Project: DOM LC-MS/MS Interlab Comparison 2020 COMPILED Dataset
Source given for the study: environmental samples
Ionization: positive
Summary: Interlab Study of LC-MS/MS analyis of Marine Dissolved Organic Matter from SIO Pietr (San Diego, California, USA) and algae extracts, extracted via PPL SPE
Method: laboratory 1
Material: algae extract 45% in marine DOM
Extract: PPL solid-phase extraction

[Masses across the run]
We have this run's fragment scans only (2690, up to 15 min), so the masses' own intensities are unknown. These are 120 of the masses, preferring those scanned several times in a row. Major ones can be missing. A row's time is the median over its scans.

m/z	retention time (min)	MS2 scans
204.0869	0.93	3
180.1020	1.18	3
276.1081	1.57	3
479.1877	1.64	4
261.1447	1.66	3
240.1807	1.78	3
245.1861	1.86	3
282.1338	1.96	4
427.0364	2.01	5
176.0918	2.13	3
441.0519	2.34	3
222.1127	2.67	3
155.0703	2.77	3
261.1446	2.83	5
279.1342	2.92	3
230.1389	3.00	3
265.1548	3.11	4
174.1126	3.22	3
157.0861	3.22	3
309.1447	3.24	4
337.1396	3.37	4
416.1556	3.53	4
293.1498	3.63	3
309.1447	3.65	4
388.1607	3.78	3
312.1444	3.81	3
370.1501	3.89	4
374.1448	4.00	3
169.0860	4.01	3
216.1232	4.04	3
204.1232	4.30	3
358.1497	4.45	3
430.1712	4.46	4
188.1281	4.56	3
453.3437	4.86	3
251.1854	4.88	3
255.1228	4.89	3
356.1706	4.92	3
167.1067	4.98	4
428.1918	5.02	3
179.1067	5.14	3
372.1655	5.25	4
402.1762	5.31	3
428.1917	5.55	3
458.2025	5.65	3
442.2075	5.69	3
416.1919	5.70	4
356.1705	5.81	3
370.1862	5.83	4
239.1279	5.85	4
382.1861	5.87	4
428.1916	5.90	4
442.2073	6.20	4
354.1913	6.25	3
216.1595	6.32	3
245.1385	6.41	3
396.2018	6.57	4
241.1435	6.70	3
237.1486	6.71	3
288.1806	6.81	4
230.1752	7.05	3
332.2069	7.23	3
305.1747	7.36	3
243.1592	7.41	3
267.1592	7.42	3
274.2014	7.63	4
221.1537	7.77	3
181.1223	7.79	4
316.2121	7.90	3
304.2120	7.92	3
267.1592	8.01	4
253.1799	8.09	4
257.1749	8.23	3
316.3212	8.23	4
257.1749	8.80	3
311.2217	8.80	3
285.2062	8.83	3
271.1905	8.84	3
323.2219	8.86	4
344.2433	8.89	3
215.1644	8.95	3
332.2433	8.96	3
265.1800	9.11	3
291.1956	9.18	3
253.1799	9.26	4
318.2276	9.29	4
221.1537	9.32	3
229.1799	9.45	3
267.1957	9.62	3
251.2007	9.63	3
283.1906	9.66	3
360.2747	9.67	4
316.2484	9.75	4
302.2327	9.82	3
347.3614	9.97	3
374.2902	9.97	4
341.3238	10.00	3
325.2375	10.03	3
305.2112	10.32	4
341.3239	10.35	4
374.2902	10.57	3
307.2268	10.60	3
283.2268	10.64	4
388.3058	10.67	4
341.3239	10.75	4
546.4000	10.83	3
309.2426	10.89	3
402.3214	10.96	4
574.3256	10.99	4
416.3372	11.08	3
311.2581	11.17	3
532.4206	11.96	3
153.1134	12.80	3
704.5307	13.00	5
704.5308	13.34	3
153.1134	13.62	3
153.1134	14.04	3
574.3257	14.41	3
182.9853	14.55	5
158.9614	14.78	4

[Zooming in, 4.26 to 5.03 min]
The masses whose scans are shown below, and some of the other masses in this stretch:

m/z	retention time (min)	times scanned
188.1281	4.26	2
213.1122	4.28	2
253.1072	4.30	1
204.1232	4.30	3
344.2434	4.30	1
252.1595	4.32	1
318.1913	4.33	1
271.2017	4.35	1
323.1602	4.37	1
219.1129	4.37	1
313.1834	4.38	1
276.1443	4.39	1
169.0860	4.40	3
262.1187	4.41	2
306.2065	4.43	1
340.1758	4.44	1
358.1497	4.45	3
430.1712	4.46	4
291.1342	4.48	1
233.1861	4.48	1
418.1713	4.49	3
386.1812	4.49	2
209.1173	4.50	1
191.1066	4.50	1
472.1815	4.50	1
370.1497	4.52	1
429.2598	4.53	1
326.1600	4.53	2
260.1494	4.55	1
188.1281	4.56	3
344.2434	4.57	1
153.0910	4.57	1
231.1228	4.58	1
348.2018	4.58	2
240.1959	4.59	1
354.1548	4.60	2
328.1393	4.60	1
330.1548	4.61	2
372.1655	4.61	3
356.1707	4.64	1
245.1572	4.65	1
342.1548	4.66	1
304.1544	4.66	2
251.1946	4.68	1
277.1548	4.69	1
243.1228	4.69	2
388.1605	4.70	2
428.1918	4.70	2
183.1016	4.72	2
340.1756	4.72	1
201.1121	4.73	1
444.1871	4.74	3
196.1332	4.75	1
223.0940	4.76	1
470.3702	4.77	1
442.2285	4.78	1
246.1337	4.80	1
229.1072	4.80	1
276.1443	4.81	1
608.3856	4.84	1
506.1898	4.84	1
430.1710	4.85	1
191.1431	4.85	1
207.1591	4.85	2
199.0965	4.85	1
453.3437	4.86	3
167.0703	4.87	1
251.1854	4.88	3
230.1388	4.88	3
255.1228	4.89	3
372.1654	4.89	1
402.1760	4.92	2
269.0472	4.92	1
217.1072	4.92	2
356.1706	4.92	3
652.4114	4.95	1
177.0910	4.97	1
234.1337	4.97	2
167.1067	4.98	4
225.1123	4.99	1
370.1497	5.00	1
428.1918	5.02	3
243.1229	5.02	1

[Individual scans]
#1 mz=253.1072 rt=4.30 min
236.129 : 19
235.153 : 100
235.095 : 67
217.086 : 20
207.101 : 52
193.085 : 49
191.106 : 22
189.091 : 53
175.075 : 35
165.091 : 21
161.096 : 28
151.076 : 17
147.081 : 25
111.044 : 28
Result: Composition C13H17O5+; not identified further.
Peak formulas, by exact mass:
- 111.044 = C6H7O2+
- 147.081 = C10H11O+
- 151.076 = C9H11O2+
- 161.096 = C11H13O+ (loss of C2H4O4)
- 165.091 = C10H13O2+ (loss of C3H4O3)
- 175.075 = C11H11O2+ (loss of C2H6O3)
- 189.091 = C12H13O2+ (loss of CH2O2 + H2O)
- 191.106 = C12H15O2+ (loss of CH2O3)
- 193.085 = C11H13O3+ (loss of C2H4O2)
- 207.101 = C12H15O3+ (loss of CH2O2)
- 217.086 = C13H13O3+ (loss of 2 H2O)

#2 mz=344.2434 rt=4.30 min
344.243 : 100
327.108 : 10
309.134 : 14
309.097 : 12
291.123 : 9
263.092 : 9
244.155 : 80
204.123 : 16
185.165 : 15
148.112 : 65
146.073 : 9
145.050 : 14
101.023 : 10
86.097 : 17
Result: Ion formula probably C18H34NO5+. This spectrum alone may not be enough to confirm it.
Peak formulas, by exact mass:
- 101.023 = C4H5O3+
- 145.050 = C6H9O4+
- 146.073 = C10H10O+•
- 204.123 = C9H18NO4+
- 244.155 = C12H22NO4+
- 344.243 = C18H34NO5+ (precursor)

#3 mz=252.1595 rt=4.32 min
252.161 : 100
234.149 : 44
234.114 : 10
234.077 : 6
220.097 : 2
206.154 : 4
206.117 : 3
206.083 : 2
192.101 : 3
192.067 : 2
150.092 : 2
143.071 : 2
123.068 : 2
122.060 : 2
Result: Composition C14H22NO3+; not identified further.
Peak formulas, by exact mass:
- 122.060 = C7H8NO+
- 143.071 = C7H11O3+
- 206.117 = C12H16NO2+ (loss of C2H6O)
- 206.154 = C13H20NO+ (loss of CH2O2)
- 234.149 = C14H20NO2+ (loss of H2O)
- 252.161 = C14H22NO3+ (precursor)

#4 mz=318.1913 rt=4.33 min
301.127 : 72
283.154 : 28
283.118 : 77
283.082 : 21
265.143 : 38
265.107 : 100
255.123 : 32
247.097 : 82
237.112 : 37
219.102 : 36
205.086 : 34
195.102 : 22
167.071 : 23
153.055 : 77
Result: Reads as calcium adduct ion (CaC10H31N4O3Na+).

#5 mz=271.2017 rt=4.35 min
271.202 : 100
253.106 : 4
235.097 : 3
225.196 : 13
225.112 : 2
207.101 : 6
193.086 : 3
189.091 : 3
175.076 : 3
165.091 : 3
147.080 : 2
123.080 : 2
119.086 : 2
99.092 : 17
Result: C14H27N2O3+; most likely C14H26N2O3 as [M+H]+. No structure assigned. A better scan would help confirm this.
Peak formulas, by exact mass:
- 99.092 = C5H11N2+
- 119.086 = C9H11+
- 123.080 = C8H11O+
- 147.080 = C10H11O+
- 225.196 = C13H25N2O+ (loss of CH2O2)
- 271.202 = C14H27N2O3+ (precursor)

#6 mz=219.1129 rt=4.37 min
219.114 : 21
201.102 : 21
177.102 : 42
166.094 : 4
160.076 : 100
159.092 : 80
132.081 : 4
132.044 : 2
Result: C12H15N2O2+; most likely C12H14N2O2 as [M+H]+. No structure assigned. Likely class: Indoles and derivatives.
Structure candidates for C12H14N2O2 [M+H]+, most likely first:
- N-Acetylserotonin, CC(=O)NCCc1c[nH]c2ccc(O)cc12 0.11
- 3a-acetoxyl-1,2,3,3a,8,8a-hexahydropyrrolo-[2,3-b]indol, CC(=O)OC12CCNC1Nc1ccccc12 0.03
- none of these 0.86
Peak formulas, by exact mass:
- 132.081 = C9H10N+ (loss of C3H5NO2)
- 159.092 = C10H11N2+ (loss of C2H4O2)
- 160.076 = C10H10NO+ (loss of C2H5NO)
- 177.102 = C10H13N2O+ (loss of C2H2O)
- 201.102 = C12H13N2O+ (loss of H2O)
- 219.114 = C12H15N2O2+ (precursor)

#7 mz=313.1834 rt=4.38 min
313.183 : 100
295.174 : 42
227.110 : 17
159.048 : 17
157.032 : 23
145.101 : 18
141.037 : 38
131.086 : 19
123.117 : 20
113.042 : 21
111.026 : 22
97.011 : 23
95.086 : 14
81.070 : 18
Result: Ion formula probably C17H29O3S+.
Peak formulas, by exact mass:
- 81.070 = C6H9+
- 95.086 = C7H11+
- 97.011 = C5H5S+
- 111.026 = C6H7S+
- 113.042 = C6H9S+
- 123.117 = C9H15+
- 131.086 = C10H11+
- 141.037 = C7H9OS+
- 145.101 = C11H13+
- 157.032 = C7H9O2S+
- 159.048 = C7H11O2S+
- 227.110 = C12H19O2S+ (loss of C5H10O)
- 295.174 = C17H27O2S+ (loss of H2O)
- 313.183 = C17H29O3S+ (precursor)

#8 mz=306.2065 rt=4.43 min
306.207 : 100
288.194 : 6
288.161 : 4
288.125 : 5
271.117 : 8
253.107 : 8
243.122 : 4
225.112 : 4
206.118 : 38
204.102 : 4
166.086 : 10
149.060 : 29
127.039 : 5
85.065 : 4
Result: Ion formula probably C18H28NO3+.
Peak formulas, by exact mass:
- 85.065 = C5H9O+
- 127.039 = C6H7O3+
- 149.060 = C9H9O2+
- 166.086 = C9H12NO2+
- 204.102 = C12H14NO2+
- 206.118 = C12H16NO2+
- 306.207 = C18H28NO3+ (precursor)

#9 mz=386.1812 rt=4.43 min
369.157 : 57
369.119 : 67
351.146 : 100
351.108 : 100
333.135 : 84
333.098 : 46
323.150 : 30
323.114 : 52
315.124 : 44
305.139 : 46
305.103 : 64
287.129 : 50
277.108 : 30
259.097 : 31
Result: C18H28NO8+; most likely C18H24O8 as [M+NH4]+. No structure assigned.

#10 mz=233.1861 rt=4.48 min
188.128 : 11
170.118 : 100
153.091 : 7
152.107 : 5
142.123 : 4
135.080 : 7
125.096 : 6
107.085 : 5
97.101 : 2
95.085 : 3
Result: C11H25N2O3+; most likely C11H21NO3 as [M+NH4]+. No structure assigned.
Structure candidates for C11H21NO3 [M+NH4]+, most likely first:
- ethyl 9-amino-9-oxononanoate, CCOC(=O)CCCCCCCC(N)=O 0.11
- none of these 0.89
Peak formulas, by exact mass:
- 107.085 = C8H11+
- 125.096 = C8H13O+
- 152.107 = C9H14NO+
- 170.118 = C9H16NO2+
- 188.128 = C9H18NO3+ (loss of C2H7N)

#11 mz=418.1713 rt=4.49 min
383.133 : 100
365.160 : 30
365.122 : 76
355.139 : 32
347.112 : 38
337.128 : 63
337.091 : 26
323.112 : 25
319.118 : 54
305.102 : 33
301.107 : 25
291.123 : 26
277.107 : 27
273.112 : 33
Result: C18H28NO10+; most likely C18H24O10 as [M+NH4]+. No structure assigned.
Peak formulas, by exact mass:
- 273.112 = C16H17O4+
- 277.107 = C15H17O5+
- 291.123 = C16H19O5+
- 301.107 = C17H17O5+
- 305.102 = C16H17O6+
- 319.118 = C17H19O6+
- 323.112 = C16H19O7+
- 337.128 = C17H21O7+
- 347.112 = C18H19O7+
- 355.139 = C17H23O8+ (loss of CH5NO2)
- 365.122 = C18H21O8+ (loss of 2 H2O + NH3)
- 383.133 = C18H23O9+ (loss of H2O + NH3)

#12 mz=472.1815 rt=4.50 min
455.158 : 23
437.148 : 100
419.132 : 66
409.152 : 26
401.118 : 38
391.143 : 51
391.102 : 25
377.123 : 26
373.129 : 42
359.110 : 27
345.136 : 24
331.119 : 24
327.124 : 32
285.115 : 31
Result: C21H30NO11+; most likely C21H26O11 as [M+NH4]+. No structure assigned.

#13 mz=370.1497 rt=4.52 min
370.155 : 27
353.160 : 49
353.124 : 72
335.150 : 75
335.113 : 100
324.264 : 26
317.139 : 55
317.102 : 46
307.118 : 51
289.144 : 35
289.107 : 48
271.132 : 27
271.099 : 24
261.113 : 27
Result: C17H24NO8+; most likely C17H20O8 as [M+NH4]+. No structure assigned.
Peak formulas, by exact mass:
- 261.113 = C15H17O4+
- 289.107 = C16H17O5+
- 307.118 = C16H19O6+ (loss of CH5NO2)
- 317.102 = C17H17O6+ (loss of 2 H2O + NH3)
- 335.113 = C17H19O7+ (loss of H2O + NH3)
- 353.124 = C17H21O8+ (loss of NH3)

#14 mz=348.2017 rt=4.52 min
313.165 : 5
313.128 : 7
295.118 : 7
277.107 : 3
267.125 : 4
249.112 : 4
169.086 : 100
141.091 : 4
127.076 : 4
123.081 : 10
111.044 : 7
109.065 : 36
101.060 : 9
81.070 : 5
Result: C16H30NO7+; most likely C16H26O7 as [M+NH4]+. No structure assigned.
Peak formulas, by exact mass:
- 81.070 = C6H9+
- 101.060 = C5H9O2+
- 109.065 = C7H9O+
- 111.044 = C6H7O2+
- 123.081 = C8H11O+
- 141.091 = C8H13O2+
- 169.086 = C9H13O3+
- 313.165 = C16H25O6+ (loss of H2O + NH3)

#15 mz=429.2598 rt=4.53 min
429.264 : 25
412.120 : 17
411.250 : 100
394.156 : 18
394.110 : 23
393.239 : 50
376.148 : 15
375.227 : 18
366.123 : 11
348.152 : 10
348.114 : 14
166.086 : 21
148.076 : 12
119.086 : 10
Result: C21H37N2O7+; most likely C21H36N2O7 as [M+H]+. No structure assigned.
Peak formulas, by exact mass:
- 119.086 = C9H11+
- 148.076 = C9H10NO+
- 166.086 = C9H12NO2+
- 375.227 = C21H31N2O4+ (loss of 3 H2O)
- 393.239 = C21H33N2O5+ (loss of 2 H2O)
- 411.250 = C21H35N2O6+ (loss of H2O)
- 429.264 = C21H37N2O7+ (precursor)

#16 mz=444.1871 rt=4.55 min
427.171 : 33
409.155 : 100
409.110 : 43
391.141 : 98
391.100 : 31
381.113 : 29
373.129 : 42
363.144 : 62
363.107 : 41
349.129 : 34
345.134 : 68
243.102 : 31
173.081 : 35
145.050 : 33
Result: Composition C20H30NO10+; not identified further.
Peak formulas, by exact mass:
- 145.050 = C6H9O4+
- 173.081 = C8H13O4+
- 243.102 = C15H15O3+
- 345.134 = C19H21O6+
- 349.129 = C18H21O7+
- 363.107 = C18H19O8+
- 363.144 = C19H23O7+
- 373.129 = C20H21O7+

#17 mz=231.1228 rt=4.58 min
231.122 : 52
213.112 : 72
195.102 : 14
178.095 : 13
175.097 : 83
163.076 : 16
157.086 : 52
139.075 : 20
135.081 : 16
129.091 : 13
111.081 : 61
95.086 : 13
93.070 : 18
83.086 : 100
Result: Tentatively the lipid MG 8:1;O2 (C11H20O6, [M+H-H2O]+).
Peak formulas, by exact mass:
- 83.086 = C6H11+
- 93.070 = C7H9+
- 95.086 = C7H11+
- 111.081 = C7H11O+
- 129.091 = C7H13O2+
- 135.081 = C9H11O+
- 139.075 = C8H11O2+ (loss of C3H8O3)
- 157.086 = C8H13O3+ (loss of C3H6O2)
- 163.076 = C10H11O2+
- 175.097 = C8H15O4+ (loss of C3H4O)
- 195.102 = C11H15O3+ (loss of 2 H2O)
- 213.112 = C11H17O4+ (loss of H2O)
- 231.122 = C11H19O5+ (precursor)

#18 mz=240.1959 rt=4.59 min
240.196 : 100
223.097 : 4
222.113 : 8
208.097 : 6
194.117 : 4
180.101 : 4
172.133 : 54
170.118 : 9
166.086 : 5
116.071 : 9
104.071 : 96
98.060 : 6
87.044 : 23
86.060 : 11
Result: C14H26NO2+; most likely C14H25NO2 as [M+H]+. No structure assigned.
Structure candidates for C14H25NO2 [M+H]+, most likely first:
- CC(C)=CCN(CC=C(C)C)CCCC(=O)O (in silico) 0.11
- none of these 0.89
Peak formulas, by exact mass:
- 86.060 = C4H8NO+
- 87.044 = C4H7O2+
- 98.060 = C5H8NO+
- 104.071 = C4H10NO2+
- 116.071 = C5H10NO2+
- 170.118 = C9H16NO2+ (loss of C5H10)
- 172.133 = C9H18NO2+ (loss of C5H8)
- 240.196 = C14H26NO2+ (precursor)

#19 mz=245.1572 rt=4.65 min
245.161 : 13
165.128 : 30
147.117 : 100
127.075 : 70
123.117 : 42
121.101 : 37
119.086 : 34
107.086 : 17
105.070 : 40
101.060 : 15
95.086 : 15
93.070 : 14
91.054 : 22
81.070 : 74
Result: Formula candidates: C13H25O2S+, score 0.87. If C13H25O2S+: assigned product ions: 165.128 C11H17O+, 147.117 C11H15+, 127.075 C7H11O2+, 123.117 C9H15+, 119.086 C9H11+, 107.086 C8H11+, 105.070 C8H9+, 101.060 C5H9O2+, 95.086 C7H11+, 93.070 C7H9+, 91.054 C7H7+, 81.070 C6H9+. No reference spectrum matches.

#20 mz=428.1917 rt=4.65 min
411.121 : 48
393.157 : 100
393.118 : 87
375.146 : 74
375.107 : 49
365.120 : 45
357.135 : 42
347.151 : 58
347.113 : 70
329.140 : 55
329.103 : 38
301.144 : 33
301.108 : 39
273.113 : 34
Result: C20H30NO9+; most likely C20H26O9 as [M+NH4]+. No structure assigned.

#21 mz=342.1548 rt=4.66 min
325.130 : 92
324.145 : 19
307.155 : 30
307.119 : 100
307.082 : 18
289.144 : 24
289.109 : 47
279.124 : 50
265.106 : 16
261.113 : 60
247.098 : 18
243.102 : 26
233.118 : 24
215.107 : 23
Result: C16H24NO7+; most likely C16H20O7 as [M+NH4]+. No structure assigned.

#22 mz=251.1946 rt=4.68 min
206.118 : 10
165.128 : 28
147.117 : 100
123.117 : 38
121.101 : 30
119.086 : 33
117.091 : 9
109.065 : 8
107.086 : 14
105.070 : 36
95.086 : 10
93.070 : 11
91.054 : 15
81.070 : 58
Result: No confident formula. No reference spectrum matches.

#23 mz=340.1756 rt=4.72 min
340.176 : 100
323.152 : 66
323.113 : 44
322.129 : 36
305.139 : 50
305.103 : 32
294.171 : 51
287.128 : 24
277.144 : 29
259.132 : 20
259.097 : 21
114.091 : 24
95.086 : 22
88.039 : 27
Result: Composition C17H26NO6+; not identified further.
Peak formulas, by exact mass:
- 88.039 = C3H6NO2+
- 95.086 = C7H11+
- 114.091 = C6H12NO+
- 259.097 = C15H15O4+
- 259.132 = C16H19O3+
- 277.144 = C16H21O4+ (loss of CH5NO2)
- 287.128 = C17H19O4+ (loss of 2 H2O + NH3)
- 294.171 = C16H24NO4+ (loss of CH2O2)
- 305.139 = C17H21O5+ (loss of H2O + NH3)
- 340.176 = C17H26NO6+ (precursor)

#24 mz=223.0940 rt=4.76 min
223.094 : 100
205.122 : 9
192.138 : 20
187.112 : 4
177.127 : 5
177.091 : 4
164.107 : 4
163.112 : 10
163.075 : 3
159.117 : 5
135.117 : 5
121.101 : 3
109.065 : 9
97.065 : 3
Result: C10H16NaO4+; most likely C10H16O4 as [M+Na]+. No structure assigned.

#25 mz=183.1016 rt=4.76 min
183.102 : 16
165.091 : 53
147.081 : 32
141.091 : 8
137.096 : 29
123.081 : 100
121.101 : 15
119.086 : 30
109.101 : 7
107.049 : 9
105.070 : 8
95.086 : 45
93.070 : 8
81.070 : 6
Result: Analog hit: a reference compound | COc1ccc(OC)c(CCN)c1 | [M+H]+ | delta +0.9840 | +O -HN. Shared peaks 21, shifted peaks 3. Ion C10H15O3+, neutral C10H14O3. The link is tentative.
Peak formulas, by exact mass:
- 81.070 = C6H9+
- 93.070 = C7H9+ (loss of C3H6O3)
- 95.086 = C7H11+ (loss of C3H4O3)
- 105.070 = C8H9+ (loss of C2H6O3)
- 109.101 = C8H13+ (loss of C2H2O3)
- 119.086 = C9H11+ (loss of CH2O2 + H2O)
- 123.081 = C8H11O+ (loss of C2H4O2)
- 137.096 = C9H13O+ (loss of CH2O2)
- 141.091 = C8H13O2+ (loss of C2H2O)
- 147.081 = C10H11O+ (loss of 2 H2O)
- 165.091 = C10H13O2+ (loss of H2O)
- 183.102 = C10H15O3+ (precursor)

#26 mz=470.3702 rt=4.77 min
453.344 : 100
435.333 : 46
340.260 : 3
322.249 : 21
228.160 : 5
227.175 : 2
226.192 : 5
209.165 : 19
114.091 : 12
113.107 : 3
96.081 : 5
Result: Tentatively O=C1CCCCCNC(=O)CCCCCNC(=O)CCCCCNC(=O)CCCCCN1 (C24H44N4O4, [M+NH4]+). Likely class: Lactams.
Structure candidates for C24H44N4O4 [M+NH4]+, most likely first:
- O=C1CCCCCNC(=O)CCCCCNC(=O)CCCCCNC(=O)CCCCCN1 0.63
- none of these 0.37
Peak formulas, by exact mass:
- 96.081 = C6H10N+
- 114.091 = C6H12NO+
- 209.165 = C12H21N2O+
- 226.192 = C12H24N3O+
- 228.160 = C12H22NO3+
- 322.249 = C18H32N3O2+
- 435.333 = C24H43N4O3+ (loss of H2O + NH3)
- 453.344 = C24H45N4O4+ (loss of NH3)

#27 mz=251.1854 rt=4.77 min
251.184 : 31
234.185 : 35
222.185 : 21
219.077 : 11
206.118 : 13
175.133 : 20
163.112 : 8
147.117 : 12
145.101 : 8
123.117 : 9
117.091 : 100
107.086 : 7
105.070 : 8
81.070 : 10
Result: Ion formula probably C12H27O5+.
Structure candidates for C12H26O5 [M+H]+, most likely first:
- Tetrapropylene glycol, CC(O)COC(C)COC(C)COC(C)CO 0.15
- CC(O)COC(C)COCC(C)OCC(C)O 0.08
- 3,6,9,12,15-Pentaoxaheptadecane, CCOCCOCCOCCOCCOCC 0.05
- none of these 0.72
Peak formulas, by exact mass:
- 81.070 = C6H9+
- 105.070 = C8H9+
- 107.086 = C8H11+
- 117.091 = C6H13O2+
- 123.117 = C9H15+
- 147.117 = C11H15+
- 163.112 = C11H15O+
- 175.133 = C9H19O3+ (loss of C3H8O2)
- 251.184 = C12H27O5+ (precursor)

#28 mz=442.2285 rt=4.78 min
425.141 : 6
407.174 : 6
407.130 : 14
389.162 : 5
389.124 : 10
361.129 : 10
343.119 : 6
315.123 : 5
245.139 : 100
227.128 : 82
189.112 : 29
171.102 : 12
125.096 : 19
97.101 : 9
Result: Tentatively the lipid MGMG 9:1;O2 (C18H32O11, [M+NH4]+).
Peak formulas, by exact mass:
- 97.101 = C7H13+
- 125.096 = C8H13O+
- 171.102 = C9H15O3+
- 189.112 = C9H17O4+
- 227.128 = C12H19O4+
- 245.139 = C12H21O5+

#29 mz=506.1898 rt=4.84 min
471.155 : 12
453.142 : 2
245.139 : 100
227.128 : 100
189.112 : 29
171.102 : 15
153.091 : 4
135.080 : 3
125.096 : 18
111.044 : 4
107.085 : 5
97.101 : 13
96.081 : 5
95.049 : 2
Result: Tentatively the lipid SQMG 9:1;O2 (C18H32O13S, [M+NH4]+).
Peak formulas, by exact mass:
- 97.101 = C7H13+
- 107.085 = C8H11+
- 111.044 = C6H7O2+
- 125.096 = C8H13O+
- 153.091 = C9H13O2+
- 171.102 = C9H15O3+
- 189.112 = C9H17O4+
- 227.128 = C12H19O4+
- 245.139 = C12H21O5+
- 471.155 = C18H31O12S+ (loss of H2O + NH3)

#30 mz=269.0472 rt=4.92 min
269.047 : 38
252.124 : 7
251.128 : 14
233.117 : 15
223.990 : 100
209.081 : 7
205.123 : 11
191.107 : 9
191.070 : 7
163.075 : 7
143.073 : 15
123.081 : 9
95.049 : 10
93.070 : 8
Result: Losses from the precursor: C2H7N to 223.990. Small ions: 123.081 C8H11O+, 95.049 C6H7O+, 93.070 C7H9+. No confident formula. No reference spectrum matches.

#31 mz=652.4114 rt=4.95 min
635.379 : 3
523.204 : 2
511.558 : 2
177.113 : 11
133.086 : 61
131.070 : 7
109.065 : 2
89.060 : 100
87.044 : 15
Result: [M+NH4]+ of C28H58O15, probably HO-PEG14-OH, OCCOCCOCCOCCOCCOCCOCCOCCOCCOCCOCCOCCOCCOCCO. Likely class: Organooxygen compounds.
Structure candidates for C28H58O15 [M+NH4]+, most likely first:
- HO-PEG14-OH, OCCOCCOCCOCCOCCOCCOCCOCCOCCOCCOCCOCCOCCOCCO 0.86
- none of these 0.14
Peak formulas, by exact mass:
- 87.044 = C4H7O2+
- 89.060 = C4H9O2+
- 131.070 = C6H11O3+
- 133.086 = C6H13O3+
- 177.113 = C8H17O4+

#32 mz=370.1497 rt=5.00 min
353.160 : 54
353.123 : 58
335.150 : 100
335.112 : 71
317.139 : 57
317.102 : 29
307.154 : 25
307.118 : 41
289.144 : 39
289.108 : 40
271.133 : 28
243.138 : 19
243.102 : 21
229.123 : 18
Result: C17H24NO8+; most likely C17H20O8 as [M+NH4]+. No structure assigned.
Peak formulas, by exact mass:
- 229.123 = C15H17O2+
- 243.102 = C15H15O3+
- 243.138 = C16H19O2+
- 289.108 = C16H17O5+
- 307.118 = C16H19O6+ (loss of CH5NO2)
- 317.102 = C17H17O6+ (loss of 2 H2O + NH3)
- 335.112 = C17H19O7+ (loss of H2O + NH3)
- 353.123 = C17H21O8+ (loss of NH3)

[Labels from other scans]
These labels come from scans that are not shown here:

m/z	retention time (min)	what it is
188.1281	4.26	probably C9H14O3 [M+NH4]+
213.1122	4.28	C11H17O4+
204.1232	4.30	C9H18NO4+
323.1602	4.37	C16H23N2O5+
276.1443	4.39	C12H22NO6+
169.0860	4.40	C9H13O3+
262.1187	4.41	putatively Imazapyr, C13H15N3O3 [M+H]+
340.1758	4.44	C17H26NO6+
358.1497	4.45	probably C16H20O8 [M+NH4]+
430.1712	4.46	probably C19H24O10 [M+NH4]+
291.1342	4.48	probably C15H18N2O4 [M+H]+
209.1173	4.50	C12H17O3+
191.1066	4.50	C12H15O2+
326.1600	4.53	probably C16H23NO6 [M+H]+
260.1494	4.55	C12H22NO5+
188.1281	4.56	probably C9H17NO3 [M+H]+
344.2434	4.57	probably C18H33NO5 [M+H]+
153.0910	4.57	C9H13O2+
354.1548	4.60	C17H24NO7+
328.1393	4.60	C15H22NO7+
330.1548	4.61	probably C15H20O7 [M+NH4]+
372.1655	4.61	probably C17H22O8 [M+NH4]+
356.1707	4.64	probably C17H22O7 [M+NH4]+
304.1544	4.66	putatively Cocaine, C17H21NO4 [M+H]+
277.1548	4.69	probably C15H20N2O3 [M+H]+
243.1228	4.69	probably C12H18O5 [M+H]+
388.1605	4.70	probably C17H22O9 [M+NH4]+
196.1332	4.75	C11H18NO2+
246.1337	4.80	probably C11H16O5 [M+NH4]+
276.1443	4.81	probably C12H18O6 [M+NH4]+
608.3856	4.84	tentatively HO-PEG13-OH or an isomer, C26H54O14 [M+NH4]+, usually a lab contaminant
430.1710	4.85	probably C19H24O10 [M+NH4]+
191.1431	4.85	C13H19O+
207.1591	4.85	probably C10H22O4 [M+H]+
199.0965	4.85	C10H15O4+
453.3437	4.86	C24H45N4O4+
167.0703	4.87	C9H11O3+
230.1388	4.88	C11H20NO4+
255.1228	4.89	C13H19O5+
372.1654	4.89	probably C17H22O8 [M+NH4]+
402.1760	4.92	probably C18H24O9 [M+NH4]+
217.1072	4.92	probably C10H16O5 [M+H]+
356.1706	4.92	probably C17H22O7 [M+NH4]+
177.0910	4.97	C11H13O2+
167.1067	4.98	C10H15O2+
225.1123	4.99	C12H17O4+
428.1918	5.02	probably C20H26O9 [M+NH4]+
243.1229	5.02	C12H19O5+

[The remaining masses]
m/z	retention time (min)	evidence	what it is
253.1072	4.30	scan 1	C13H17O5+
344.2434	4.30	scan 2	tentatively C18H34NO5+
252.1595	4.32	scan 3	C14H22NO3+
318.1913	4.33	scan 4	probably a calcium adduct ion
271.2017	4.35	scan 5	probably C14H26N2O3 [M+H]+
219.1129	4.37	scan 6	probably C12H14N2O2 [M+H]+
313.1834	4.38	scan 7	tentatively C17H29O3S+
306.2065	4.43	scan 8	tentatively C18H28NO3+
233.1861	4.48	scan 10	probably C11H21NO3 [M+NH4]+
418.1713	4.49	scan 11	probably C18H24O10 [M+NH4]+
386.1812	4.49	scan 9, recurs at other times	probably C18H24O8 [M+NH4]+ (perhaps background, or a peak's tail)
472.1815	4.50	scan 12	probably C21H26O11 [M+NH4]+
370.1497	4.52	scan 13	probably C17H20O8 [M+NH4]+
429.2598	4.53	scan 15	probably C21H36N2O7 [M+H]+
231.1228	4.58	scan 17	tentatively MG 8:1;O2, C11H20O6 [M+H-H2O]+
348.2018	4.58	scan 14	probably C16H26O7 [M+NH4]+
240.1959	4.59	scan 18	probably C14H25NO2 [M+H]+
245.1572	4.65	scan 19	unknown
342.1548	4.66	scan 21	probably C16H20O7 [M+NH4]+
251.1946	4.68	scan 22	unknown
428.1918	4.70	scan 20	probably C20H26O9 [M+NH4]+
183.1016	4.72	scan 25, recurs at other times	probably C10H14O3 [M+H]+ (perhaps background, or a peak's tail)
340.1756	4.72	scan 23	C17H26NO6+
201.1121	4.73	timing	probably [M+H]+ of the molecule that gives 223.0940 (C10H16O4)
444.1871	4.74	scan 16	C20H30NO10+
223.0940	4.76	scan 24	probably C10H16O4 [M+Na]+
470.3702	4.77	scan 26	tentatively O=C1CCCCCNC(=O)CCCCCNC(=O)CCCCCNC(=O)CCCCCN1, C24H44N4O4 [M+NH4]+, usually a lab contaminant
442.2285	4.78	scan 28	tentatively MGMG 9:1;O2, C18H32O11 [M+NH4]+
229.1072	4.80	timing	probably [M+H]+ of the molecule that gives 246.1337 (C11H16O5)
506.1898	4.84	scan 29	tentatively SQMG 9:1;O2, C18H32O13S [M+NH4]+
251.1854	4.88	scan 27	tentatively C12H27O5+
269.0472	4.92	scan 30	unknown
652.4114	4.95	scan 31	likely HO-PEG14-OH, C28H58O15 [M+NH4]+, usually a lab contaminant
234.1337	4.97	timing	probably [M+NH4]+ of the molecule that gives 217.1072 (C10H16O5)
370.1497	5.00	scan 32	probably C17H20O8 [M+NH4]+

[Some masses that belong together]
- At 4.76 min, 2 masses probably come from one molecule, C10H16O4: 223.0940 [M+Na]+ and 201.1121 [M+H]+.
- At 4.80 min, 2 masses probably come from one molecule, C11H16O5: 246.1337 [M+NH4]+ and 229.1072 [M+H]+.
- At 4.92 min, 2 masses probably come from one molecule, C10H16O5: 217.1072 [M+H]+ and 234.1337 [M+NH4]+.